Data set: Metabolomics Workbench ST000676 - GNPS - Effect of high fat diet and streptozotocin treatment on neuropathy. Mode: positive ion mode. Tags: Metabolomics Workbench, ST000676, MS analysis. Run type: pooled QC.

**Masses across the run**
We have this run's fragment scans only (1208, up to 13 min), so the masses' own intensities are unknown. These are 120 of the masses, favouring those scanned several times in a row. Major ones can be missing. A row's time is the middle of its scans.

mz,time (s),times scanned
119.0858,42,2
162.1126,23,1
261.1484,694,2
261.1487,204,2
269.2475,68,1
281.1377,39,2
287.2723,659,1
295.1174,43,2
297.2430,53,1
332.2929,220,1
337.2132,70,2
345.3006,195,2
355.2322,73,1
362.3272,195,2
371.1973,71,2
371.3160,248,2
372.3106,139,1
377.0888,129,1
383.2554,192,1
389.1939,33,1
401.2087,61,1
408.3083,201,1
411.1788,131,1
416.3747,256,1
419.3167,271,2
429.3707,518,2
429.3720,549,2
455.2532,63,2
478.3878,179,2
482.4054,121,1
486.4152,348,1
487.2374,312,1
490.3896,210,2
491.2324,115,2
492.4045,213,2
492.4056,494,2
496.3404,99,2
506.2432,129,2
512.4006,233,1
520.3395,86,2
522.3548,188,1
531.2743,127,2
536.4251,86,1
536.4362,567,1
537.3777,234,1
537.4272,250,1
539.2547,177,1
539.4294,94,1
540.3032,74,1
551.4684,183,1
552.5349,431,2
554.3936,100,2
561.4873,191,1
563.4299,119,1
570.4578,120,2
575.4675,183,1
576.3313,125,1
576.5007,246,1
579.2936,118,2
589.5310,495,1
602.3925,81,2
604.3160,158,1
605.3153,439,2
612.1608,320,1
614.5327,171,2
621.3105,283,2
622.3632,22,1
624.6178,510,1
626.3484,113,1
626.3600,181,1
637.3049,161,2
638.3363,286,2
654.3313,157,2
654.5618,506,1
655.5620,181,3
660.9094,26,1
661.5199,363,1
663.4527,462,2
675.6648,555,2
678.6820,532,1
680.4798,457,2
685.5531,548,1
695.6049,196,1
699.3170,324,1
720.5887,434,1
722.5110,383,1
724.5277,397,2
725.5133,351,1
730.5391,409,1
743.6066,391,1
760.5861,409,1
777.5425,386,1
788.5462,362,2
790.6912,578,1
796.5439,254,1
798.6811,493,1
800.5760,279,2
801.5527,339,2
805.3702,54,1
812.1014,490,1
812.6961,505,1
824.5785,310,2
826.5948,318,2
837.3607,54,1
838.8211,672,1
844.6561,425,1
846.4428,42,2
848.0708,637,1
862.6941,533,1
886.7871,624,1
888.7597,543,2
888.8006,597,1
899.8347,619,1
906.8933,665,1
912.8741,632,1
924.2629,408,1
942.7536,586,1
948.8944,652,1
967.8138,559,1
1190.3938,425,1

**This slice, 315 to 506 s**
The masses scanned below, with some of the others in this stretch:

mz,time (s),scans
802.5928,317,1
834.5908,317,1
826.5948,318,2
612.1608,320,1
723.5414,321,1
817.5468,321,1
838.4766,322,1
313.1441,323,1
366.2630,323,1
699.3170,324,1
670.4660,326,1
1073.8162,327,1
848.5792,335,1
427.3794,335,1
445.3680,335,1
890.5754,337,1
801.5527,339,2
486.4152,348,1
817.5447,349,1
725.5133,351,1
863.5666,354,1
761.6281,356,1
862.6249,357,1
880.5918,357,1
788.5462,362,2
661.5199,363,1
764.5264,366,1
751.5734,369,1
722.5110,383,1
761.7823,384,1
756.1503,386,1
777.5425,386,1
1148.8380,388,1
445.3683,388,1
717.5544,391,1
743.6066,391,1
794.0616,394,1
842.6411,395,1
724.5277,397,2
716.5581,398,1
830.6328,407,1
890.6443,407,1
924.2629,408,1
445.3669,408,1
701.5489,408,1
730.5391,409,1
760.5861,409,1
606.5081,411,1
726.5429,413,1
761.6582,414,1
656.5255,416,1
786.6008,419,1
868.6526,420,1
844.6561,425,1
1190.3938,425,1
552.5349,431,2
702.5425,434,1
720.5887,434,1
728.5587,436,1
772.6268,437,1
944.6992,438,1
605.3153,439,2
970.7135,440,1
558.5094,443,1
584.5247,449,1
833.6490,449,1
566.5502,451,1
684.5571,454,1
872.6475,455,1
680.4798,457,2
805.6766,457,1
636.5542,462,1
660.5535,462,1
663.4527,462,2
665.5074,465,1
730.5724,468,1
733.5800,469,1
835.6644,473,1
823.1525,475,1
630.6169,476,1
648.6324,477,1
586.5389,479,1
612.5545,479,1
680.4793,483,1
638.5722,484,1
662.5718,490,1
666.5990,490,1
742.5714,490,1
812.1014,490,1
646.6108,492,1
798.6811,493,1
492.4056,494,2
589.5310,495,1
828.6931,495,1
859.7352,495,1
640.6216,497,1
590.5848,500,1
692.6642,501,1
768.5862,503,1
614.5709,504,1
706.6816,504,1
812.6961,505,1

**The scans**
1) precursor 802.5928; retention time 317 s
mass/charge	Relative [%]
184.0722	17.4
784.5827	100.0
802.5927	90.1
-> A weak lead: PC 36:2;O, C44H84NO9P, [M+H]+. A better scan would help confirm this.
Peak assignments: 784.5827: C44H83NO8P+ (loss of H2O); 802.5927: precursor

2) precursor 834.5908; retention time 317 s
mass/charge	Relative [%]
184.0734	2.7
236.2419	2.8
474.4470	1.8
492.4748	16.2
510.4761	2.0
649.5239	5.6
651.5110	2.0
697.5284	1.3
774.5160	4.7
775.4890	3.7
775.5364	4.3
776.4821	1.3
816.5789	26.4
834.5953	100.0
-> A weak lead: Hex2Cer 32:1;O2, C44H83NO13, [M+H]+. A better scan would help confirm this.
Peak assignments: 649.5239: C36H73O9+; 774.5160: C41H74O13+•; 816.5789: C44H82NO12+ (loss of H2O); 834.5953: precursor

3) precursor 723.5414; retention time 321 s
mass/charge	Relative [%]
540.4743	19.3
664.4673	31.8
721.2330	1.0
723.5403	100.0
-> A weak lead: SM 34:2;O2, C39H77N2O6P, [M+Na]+.
Peak assignments: 540.4743: C34H63NNaO2+; 664.4673: C36H68NNaO6P+ (loss of C3H9N); 723.5403: precursor

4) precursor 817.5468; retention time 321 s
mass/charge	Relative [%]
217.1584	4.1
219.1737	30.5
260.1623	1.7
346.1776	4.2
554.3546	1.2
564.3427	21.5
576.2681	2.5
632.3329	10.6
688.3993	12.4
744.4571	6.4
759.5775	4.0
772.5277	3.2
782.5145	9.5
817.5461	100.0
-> Ion C48H73N4O7+, likely [M+NH4]+ of C48H69N3O7; structure open. Likely class: Benzene and substituted derivatives.
Structure candidates for C48H69N3O7 [M+NH4]+, most likely first: CC(C)(C)c1cc(Cn2c(=O)n(Cc3cc(C(C)(C)C)c(O)c(C(C)(C)C)c3)c(=O)n(C(O)c3cc(C(C)(C)C)c(O)c(C(C)(C)C)c3)c2=O)cc(C(C)(C)C)c1O (in silico), p=0.12; CC(C)(C)c1cc(Cn2c(=O)n(Cc3cc(C(C)(C)C)c(O)c(C(C)(C)C)c3)c(=O)n(Cc3cc(C(C)(C)C)c(O)c(C(C)(C)CO)c3)c2=O)cc(C(C)(C)C)c1O (in silico), p=0.04; none of these, p=0.84
Peak assignments: 217.1584: C15H21O+; 219.1737: C15H23O+; 564.3427: C33H46N3O5+; 576.2681: C32H38N3O7+; 632.3329: C36H46N3O7+; 688.3993: C40H54N3O7+; 744.4571: C44H62N3O7+ (loss of C4H11N); 772.5277: C47H70N3O6+ (loss of CH3NO); 782.5145: C48H68N3O6+ (loss of H2O + NH3); 817.5461: precursor

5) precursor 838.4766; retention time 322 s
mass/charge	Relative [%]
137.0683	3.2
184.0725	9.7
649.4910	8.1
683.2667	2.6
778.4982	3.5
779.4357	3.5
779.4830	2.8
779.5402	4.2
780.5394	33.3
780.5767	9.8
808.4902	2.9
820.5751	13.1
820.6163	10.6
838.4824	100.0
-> Comes out with scan 4, and the two masses fit one molecule, C48H69N3O7, as [M+NH4]+ there and [M+K]+ here. That would make the ion C48H69KN3O7+.

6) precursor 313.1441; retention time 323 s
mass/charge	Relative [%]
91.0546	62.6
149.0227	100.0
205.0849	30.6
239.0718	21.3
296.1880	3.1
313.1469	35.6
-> [M+H]+ of C19H20O4; probably Benzyl butyl phthalate, CCCCOC(=O)c1ccccc1C(=O)OCc1ccccc1 or a near isomer. Likely class: Benzene and substituted derivatives.
Structure candidates for C19H20O4 [M+H]+, most likely first: Benzyl butyl phthalate, CCCCOC(=O)c1ccccc1C(=O)OCc1ccccc1, p=0.45; none of these, p=0.55
Peak assignments: 91.0546: C7H7+; 149.0227: C8H5O3+; 205.0849: C12H13O3+; 313.1469: precursor

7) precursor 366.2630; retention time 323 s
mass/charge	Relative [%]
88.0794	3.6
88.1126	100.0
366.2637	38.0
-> Ion formula probably C21H36NO4+.
Peak assignments: 88.1126: C5H14N+; 366.2637: precursor

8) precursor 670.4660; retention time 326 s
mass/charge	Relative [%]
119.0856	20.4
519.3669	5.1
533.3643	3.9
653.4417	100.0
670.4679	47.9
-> Ion C40H64NO7+, likely [M+NH4]+ of C40H60O7; structure open.
Peak assignments: 119.0856: C9H11+; 519.3669: C31H51O6+; 653.4417: C40H61O7+ (loss of NH3); 670.4679: precursor

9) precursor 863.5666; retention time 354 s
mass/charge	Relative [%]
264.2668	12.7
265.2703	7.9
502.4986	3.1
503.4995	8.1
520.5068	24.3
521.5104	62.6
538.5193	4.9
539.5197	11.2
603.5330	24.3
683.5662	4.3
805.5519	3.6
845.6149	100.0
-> Ion formula probably C45H84O13P+.

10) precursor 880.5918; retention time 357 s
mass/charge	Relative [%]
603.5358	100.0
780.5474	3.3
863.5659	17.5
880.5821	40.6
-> [M+NH4]+ of PI 36:2, C45H83O13P (rule-based lipid annotation).
Peak assignments: 603.5358: C39H71O4+; 863.5659: C45H84O13P+ (loss of NH3); 880.5821: precursor

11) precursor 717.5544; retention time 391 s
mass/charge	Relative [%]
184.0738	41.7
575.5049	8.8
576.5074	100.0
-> Ion formula probably C39H78N2O7P+. Another ion of the same compound would help confirm this.

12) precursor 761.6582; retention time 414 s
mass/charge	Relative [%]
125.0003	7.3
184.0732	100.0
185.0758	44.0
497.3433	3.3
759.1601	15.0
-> Ion C43H90N2O6P+, likely [M+H]+ of C43H89N2O6P; structure open.
Peak assignments: 125.0003: C2H6O4P+; 184.0732: C5H15NO4P+

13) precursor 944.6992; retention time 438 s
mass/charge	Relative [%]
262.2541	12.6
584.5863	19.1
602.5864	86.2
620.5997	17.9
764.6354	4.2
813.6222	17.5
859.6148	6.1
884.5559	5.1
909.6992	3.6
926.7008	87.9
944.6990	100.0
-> The ion is C52H98NO13+.
Peak assignments: 262.2541: C18H32N+; 584.5863: C41H76O+•; 602.5864: C40H76NO2+; 620.5997: C40H78NO3+; 813.6222: C50H85O8+; 859.6148: C47H87O13+ (loss of C5H11N); 944.6990: precursor

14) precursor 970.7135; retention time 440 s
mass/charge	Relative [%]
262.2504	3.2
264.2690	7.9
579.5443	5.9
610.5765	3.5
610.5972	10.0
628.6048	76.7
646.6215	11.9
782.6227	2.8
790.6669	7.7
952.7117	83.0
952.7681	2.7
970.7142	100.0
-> A weak lead: Hex2Cer 42:3;O2, C54H99NO13, [M+H]+.
Peak assignments: 264.2690: C18H34N+; 610.5765: C38H76NO4+; 628.6048: C42H78NO2+; 952.7117: C54H98NO12+ (loss of H2O); 970.7142: precursor

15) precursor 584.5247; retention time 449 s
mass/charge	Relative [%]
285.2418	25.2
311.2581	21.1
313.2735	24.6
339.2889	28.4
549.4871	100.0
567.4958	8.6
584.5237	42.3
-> DG 32:1, C35H66O5, [M+NH4]+; diacylglycerol by its class-specific fragments.
Peak assignments: 285.2418: C17H33O3+; 311.2581: C19H35O3+; 313.2735: C19H37O3+; 339.2889: C21H39O3+; 549.4871: C35H65O4+ (loss of H2O + NH3); 567.4958: C35H67O5+ (loss of NH3); 584.5237: precursor

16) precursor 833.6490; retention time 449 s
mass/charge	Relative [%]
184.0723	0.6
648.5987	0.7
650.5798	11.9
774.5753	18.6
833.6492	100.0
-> Lipid SM 42:3;O2 (C47H91N2O6P, [M+Na]+); chains and positions are not fixed.
Peak assignments: 774.5753: C44H82NNaO6P+ (loss of C3H9N); 833.6492: precursor

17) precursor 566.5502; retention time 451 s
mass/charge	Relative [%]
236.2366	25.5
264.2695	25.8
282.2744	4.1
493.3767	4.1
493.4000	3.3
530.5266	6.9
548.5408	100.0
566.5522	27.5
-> Ion C36H72NO3+, likely [M+H]+ of C36H71NO3; structure open.
Peak assignments: 236.2366: C16H30N+; 264.2695: C18H34N+; 548.5408: C36H70NO2+ (loss of H2O); 566.5522: precursor

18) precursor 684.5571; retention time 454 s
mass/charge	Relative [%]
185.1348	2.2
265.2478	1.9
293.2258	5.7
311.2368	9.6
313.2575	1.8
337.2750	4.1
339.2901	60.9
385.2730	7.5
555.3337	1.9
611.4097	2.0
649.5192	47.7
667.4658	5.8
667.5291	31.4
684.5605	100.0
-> Level 3: DG 18:1_22:6 | C43H70O5 | [M+NH4]+. Double-bond positions are not determined.
Peak assignments: 293.2258: C22H29+; 311.2368: C22H31O+; 337.2750: C21H37O3+; 339.2901: C21H39O3+; 385.2730: C25H37O3+; 649.5192: C43H69O4+ (loss of H2O + NH3); 667.5291: C43H71O5+ (loss of NH3); 684.5605: precursor

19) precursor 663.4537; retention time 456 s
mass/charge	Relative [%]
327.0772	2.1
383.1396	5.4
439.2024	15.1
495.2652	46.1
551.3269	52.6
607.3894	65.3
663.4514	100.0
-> Level 2: Tris(2,4-di-tert-butylphenyl)phosphate | C42H63O4P | [M+H]+ | CC(C)(C)c1cc(C(C)(C)C)ccc1OP(=O)(Oc1ccc(C(C)(C)C)cc1C(C)(C)C)Oc1ccc(C(C)(C)C)cc1C(C)(C)C.
Peak assignments: 383.1396: C22H24O4P+; 439.2024: C26H32O4P+; 495.2652: C30H40O4P+; 551.3269: C34H48O4P+; 607.3894: C38H56O4P+ (loss of C4H8); 663.4514: precursor

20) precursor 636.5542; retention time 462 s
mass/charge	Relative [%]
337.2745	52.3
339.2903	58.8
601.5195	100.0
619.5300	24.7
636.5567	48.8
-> Fragments are those of a diacylglycerol. Mass fits DG 18:1_18:2, C39H70O5, as [M+NH4]+.
Peak assignments: 337.2745: C21H37O3+; 339.2903: C21H39O3+; 601.5195: C39H69O4+ (loss of H2O + NH3); 619.5300: C39H71O5+ (loss of NH3); 636.5567: precursor

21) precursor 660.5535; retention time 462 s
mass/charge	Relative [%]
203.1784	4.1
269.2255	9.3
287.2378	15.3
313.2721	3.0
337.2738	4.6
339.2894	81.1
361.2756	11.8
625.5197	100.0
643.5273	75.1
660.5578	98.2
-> Level 3: DG 18:1_20:4 | C41H70O5 | [M+NH4]+.
Peak assignments: 203.1784: C15H23+; 269.2255: C20H29+; 287.2378: C20H31O+; 337.2738: C21H37O3+; 339.2894: C21H39O3+; 361.2756: C23H37O3+; 625.5197: C41H69O4+ (loss of H2O + NH3); 643.5273: C41H71O5+ (loss of NH3); 660.5578: precursor

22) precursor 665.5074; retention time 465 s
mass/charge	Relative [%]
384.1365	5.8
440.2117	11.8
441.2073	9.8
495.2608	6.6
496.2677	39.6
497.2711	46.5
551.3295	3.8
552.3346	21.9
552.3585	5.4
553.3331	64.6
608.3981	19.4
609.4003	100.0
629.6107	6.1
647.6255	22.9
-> Appears at about the same time as scan 21, and the two masses fit one molecule, C41H70O5, as [M+NH4]+ there and [M+Na]+ here. The ion is then C41H70NaO5+.

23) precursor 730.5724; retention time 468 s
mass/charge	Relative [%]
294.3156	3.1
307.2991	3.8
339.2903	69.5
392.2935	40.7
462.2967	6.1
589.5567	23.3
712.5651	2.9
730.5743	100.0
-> Ion C41H81NO7P+, likely [M+H]+ of C41H80NO7P; structure open. Likely class: Glycerophospholipids.
Peak assignments: 294.3156: C20H40N+; 307.2991: C21H39O+; 339.2903: C21H39O3+; 462.2967: C23H45NO6P+; 589.5567: C39H73O3+; 712.5651: C41H79NO6P+ (loss of H2O); 730.5743: precursor

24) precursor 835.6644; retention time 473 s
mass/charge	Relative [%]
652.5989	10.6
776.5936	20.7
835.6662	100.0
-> Lipid SM 42:2;O2 (C47H93N2O6P, [M+Na]+); chains and positions are not fixed.
Peak assignments: 652.5989: C42H79NNaO2+; 776.5936: C44H84NNaO6P+ (loss of C3H9N); 835.6662: precursor

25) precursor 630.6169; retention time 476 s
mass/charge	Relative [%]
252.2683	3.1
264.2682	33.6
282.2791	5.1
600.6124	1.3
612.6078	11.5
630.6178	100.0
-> The ion is C42H80NO2+.
Peak assignments: 252.2683: C17H34N+; 264.2682: C18H34N+; 282.2791: C18H36NO+; 612.6078: C42H78NO+ (loss of H2O); 630.6178: precursor

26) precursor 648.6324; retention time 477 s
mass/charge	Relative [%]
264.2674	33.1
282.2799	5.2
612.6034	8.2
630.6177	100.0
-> Cer 18:1;O2/24:1, C42H81NO3, [M+H]+; ceramide by its class-specific fragments.
Peak assignments: 264.2674: C18H34N+; 282.2799: C18H36NO+; 630.6177: C42H80NO2+ (loss of H2O)

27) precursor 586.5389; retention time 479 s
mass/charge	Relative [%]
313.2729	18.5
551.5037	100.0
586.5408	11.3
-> Ion C35H72NO5+, likely [M+NH4]+ of C35H68O5; structure open.
Peak assignments: 313.2729: C19H37O3+; 551.5037: C35H67O4+ (loss of H2O + NH3); 586.5408: precursor

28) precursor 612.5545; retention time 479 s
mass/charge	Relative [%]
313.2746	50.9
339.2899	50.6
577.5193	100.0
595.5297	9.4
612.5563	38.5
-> Lipid: DG 16:0_18:1 (C37H70O5, [M+NH4]+).
Peak assignments: 313.2746: C19H37O3+; 339.2899: C21H39O3+; 577.5193: C37H69O4+ (loss of H2O + NH3); 595.5297: C37H71O5+ (loss of NH3); 612.5563: precursor

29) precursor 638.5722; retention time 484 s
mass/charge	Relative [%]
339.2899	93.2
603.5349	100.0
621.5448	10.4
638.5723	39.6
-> diacylglycerol; DG 18:1_18:1; C39H72O5; [M+NH4]+. Chain lengths come from the fragments; sn-positions and double-bond positions are open.
Peak assignments: 339.2899: C21H39O3+; 603.5349: C39H71O4+ (loss of H2O + NH3); 621.5448: C39H73O5+ (loss of NH3); 638.5723: precursor

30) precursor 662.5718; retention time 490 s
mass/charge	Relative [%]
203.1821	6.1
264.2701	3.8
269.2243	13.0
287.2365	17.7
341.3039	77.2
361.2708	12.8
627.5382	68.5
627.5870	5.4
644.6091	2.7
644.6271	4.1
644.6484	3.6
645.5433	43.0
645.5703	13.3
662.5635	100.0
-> diacylglycerol; DG 18:0_20:4; C41H72O5; [M+NH4]+.
Peak assignments: 264.2701: C18H34N+; 287.2365: C20H31O+; 341.3039: C21H41O3+; 627.5382: C41H71O4+ (loss of H2O + NH3); 645.5433: C41H73O5+ (loss of NH3); 645.5703: C41H75NO4+•

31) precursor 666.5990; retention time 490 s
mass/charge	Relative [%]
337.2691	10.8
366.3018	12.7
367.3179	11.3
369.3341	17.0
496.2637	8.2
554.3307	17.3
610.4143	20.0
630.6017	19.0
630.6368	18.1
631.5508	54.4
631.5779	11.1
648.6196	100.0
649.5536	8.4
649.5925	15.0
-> Ion formula probably C41H80NO5+. A better scan would help confirm this.

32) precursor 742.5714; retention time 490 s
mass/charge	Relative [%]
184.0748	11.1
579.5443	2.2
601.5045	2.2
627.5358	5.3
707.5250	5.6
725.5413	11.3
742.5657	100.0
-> Level 3: PC O-34:3 | C42H80NO7P | [M+H]+.
Peak assignments: 184.0748: C12H10NO+; 627.5358: C41H71O4+

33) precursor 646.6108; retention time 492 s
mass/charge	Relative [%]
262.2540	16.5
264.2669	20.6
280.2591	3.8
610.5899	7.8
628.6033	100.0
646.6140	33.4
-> Ion C42H80NO3+, likely [M+H]+ of C42H79NO3; structure open. Likely class: Sphingolipids.
Peak assignments: 262.2540: C18H32N+; 610.5899: C42H76NO+ (loss of 2 H2O); 628.6033: C42H78NO2+ (loss of H2O); 646.6140: precursor

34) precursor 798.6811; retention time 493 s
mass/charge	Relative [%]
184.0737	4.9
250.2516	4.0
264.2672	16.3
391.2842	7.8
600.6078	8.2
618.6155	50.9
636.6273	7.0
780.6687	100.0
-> Ion C47H92NO8+, likely [M+H]+ of C47H91NO8; structure open. Likely class: Sphingolipids.
Peak assignments: 264.2672: C18H34N+; 391.2842: C24H39O4+; 600.6078: C41H78NO+; 618.6155: C41H80NO2+; 636.6273: C41H82NO3+; 780.6687: C47H90NO7+ (loss of H2O)

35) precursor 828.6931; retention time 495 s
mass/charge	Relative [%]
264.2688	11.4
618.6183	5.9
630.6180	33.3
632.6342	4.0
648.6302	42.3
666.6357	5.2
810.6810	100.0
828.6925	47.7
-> Ion C48H94NO9+, likely [M+H]+ of C48H93NO9; structure open.
Peak assignments: 264.2688: C18H34N+; 618.6183: C41H80NO2+; 630.6180: C42H80NO2+; 648.6302: C42H82NO3+; 810.6810: C48H92NO8+ (loss of H2O); 828.6925: precursor

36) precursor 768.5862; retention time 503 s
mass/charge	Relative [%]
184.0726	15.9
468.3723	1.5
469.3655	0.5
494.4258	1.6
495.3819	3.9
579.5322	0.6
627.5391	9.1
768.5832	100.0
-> ether phosphatidylcholine; PC O-36:4; C44H82NO7P; [M+H]+. Sum composition; the individual chains are not resolved.
Peak assignments: 184.0726: C5H15NO4P+; 495.3819: C26H56O6P+; 768.5832: precursor

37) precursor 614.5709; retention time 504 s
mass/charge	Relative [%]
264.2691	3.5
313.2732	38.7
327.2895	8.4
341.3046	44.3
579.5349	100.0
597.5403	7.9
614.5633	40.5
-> The fragments point to diacylglycerol: DG 16:0_18:0, C37H72O5, [M+NH4]+.
Peak assignments: 313.2732: C19H37O3+; 327.2895: C20H39O3+; 341.3046: C21H41O3+; 579.5349: C37H71O4+ (loss of H2O + NH3)

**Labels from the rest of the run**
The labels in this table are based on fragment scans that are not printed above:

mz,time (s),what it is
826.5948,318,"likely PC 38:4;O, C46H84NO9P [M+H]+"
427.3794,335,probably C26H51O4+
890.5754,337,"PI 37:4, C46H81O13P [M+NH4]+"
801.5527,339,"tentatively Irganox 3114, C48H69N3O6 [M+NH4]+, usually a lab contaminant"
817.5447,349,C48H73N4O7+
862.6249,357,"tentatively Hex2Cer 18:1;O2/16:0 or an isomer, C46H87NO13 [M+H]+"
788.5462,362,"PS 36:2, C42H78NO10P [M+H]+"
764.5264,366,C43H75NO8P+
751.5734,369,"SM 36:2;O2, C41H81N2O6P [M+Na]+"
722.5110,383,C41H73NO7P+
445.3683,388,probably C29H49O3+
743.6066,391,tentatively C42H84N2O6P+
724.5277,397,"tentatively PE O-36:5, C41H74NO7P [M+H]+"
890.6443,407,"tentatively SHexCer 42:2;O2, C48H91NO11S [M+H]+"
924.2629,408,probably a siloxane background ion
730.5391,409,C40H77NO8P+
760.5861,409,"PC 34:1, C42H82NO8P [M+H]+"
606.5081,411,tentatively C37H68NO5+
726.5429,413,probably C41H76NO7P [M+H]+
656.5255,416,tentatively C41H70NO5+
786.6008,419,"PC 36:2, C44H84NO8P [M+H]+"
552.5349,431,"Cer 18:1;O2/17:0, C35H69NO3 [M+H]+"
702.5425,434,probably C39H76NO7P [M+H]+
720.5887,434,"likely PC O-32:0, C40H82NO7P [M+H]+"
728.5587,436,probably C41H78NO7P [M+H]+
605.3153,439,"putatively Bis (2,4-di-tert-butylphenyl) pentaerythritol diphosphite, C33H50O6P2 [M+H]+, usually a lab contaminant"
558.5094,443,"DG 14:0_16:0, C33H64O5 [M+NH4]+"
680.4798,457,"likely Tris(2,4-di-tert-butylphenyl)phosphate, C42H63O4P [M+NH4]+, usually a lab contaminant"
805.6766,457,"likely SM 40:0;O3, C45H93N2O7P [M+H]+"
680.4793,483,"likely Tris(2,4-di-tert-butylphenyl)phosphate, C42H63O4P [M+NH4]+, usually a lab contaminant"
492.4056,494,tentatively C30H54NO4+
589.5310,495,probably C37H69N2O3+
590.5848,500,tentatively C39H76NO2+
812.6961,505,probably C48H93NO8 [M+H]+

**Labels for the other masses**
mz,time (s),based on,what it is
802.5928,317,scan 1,"tentatively PC 36:2;O, C44H84NO9P [M+H]+"
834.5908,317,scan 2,"tentatively Hex2Cer 32:1;O2, C44H83NO13 [M+H]+"
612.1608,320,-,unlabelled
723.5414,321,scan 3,"tentatively SM 34:2;O2, C39H77N2O6P [M+Na]+"
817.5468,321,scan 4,probably C48H69N3O7 [M+NH4]+
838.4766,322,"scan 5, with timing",probably [M+K]+ of the molecule that gives 817.5468 (C48H69N3O7)
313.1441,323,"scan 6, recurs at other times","likely Benzyl butyl phthalate or an isomer, C19H20O4 [M+H]+, usually a lab contaminant (perhaps background, or a peak's tail)"
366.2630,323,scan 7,tentatively C21H36NO4+
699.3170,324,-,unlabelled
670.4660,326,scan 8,probably C40H60O7 [M+NH4]+
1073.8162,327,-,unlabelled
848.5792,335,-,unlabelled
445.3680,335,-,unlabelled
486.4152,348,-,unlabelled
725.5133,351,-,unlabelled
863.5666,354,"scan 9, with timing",probably [M+H]+ of the molecule that gives 880.5918 (PI 36:2)
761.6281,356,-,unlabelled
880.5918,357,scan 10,"PI 36:2, C45H83O13P [M+NH4]+"
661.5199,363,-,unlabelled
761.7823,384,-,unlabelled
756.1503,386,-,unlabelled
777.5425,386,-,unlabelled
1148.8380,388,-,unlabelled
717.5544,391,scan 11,tentatively C39H78N2O7P+
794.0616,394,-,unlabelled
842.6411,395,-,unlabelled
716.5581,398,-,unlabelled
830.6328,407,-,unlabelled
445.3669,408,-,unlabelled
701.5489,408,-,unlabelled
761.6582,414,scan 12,probably C43H89N2O6P [M+H]+
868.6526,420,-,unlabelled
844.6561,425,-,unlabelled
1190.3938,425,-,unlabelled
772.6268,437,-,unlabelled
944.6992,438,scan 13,C52H98NO13+
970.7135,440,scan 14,"tentatively Hex2Cer 42:3;O2, C54H99NO13 [M+H]+"
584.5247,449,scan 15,"DG 32:1, C35H66O5 [M+NH4]+"
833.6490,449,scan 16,"SM 42:3;O2, C47H91N2O6P [M+Na]+"
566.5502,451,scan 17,probably C36H71NO3 [M+H]+
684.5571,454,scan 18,"DG 18:1_22:6, C43H70O5 [M+NH4]+"
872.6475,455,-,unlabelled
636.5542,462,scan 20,"DG 18:1_18:2, C39H70O5 [M+NH4]+"
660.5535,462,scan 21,"DG 18:1_20:4, C41H70O5 [M+NH4]+"
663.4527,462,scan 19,"putatively Tris(2,4-di-tert-butylphenyl)phosphate, C42H63O4P [M+H]+, usually a lab contaminant"
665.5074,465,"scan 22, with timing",probably [M+Na]+ of the molecule that gives 660.5535 (DG 18:1_20:4)
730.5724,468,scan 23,probably C41H80NO7P [M+H]+
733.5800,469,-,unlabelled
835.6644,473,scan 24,"SM 42:2;O2, C47H93N2O6P [M+Na]+"
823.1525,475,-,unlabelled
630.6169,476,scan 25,C42H80NO2+
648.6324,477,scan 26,"Cer 18:1;O2/24:1, C42H81NO3 [M+H]+"
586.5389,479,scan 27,probably C35H68O5 [M+NH4]+
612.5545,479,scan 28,"DG 16:0_18:1, C37H70O5 [M+NH4]+"
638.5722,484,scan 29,"DG 18:1_18:1, C39H72O5 [M+NH4]+"
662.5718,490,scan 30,"DG 18:0_20:4, C41H72O5 [M+NH4]+"
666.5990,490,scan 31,tentatively C41H80NO5+
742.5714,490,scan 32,"PC O-34:3, C42H80NO7P [M+H]+"
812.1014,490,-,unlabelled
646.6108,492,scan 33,probably C42H79NO3 [M+H]+
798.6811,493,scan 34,probably C47H91NO8 [M+H]+
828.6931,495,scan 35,probably C48H93NO9 [M+H]+
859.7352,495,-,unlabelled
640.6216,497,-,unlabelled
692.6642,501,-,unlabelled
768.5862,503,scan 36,"PC O-36:4, C44H82NO7P [M+H]+"
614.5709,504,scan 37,"DG 16:0_18:0, C37H72O5 [M+NH4]+"
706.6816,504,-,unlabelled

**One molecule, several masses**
- At 321 s, 2 masses probably come from one molecule, C48H69N3O7: 817.5468 [M+NH4]+ and 838.4766 [M+K]+.
- At 357 s, 2 masses probably come from one molecule, PI 36:2 (C45H83O13P): 880.5918 [M+NH4]+ and 863.5666 [M+H]+.
- At 462 s, 2 masses probably come from one molecule, DG 18:1_20:4 (C41H70O5): 660.5535 [M+NH4]+ and 665.5074 [M+Na]+.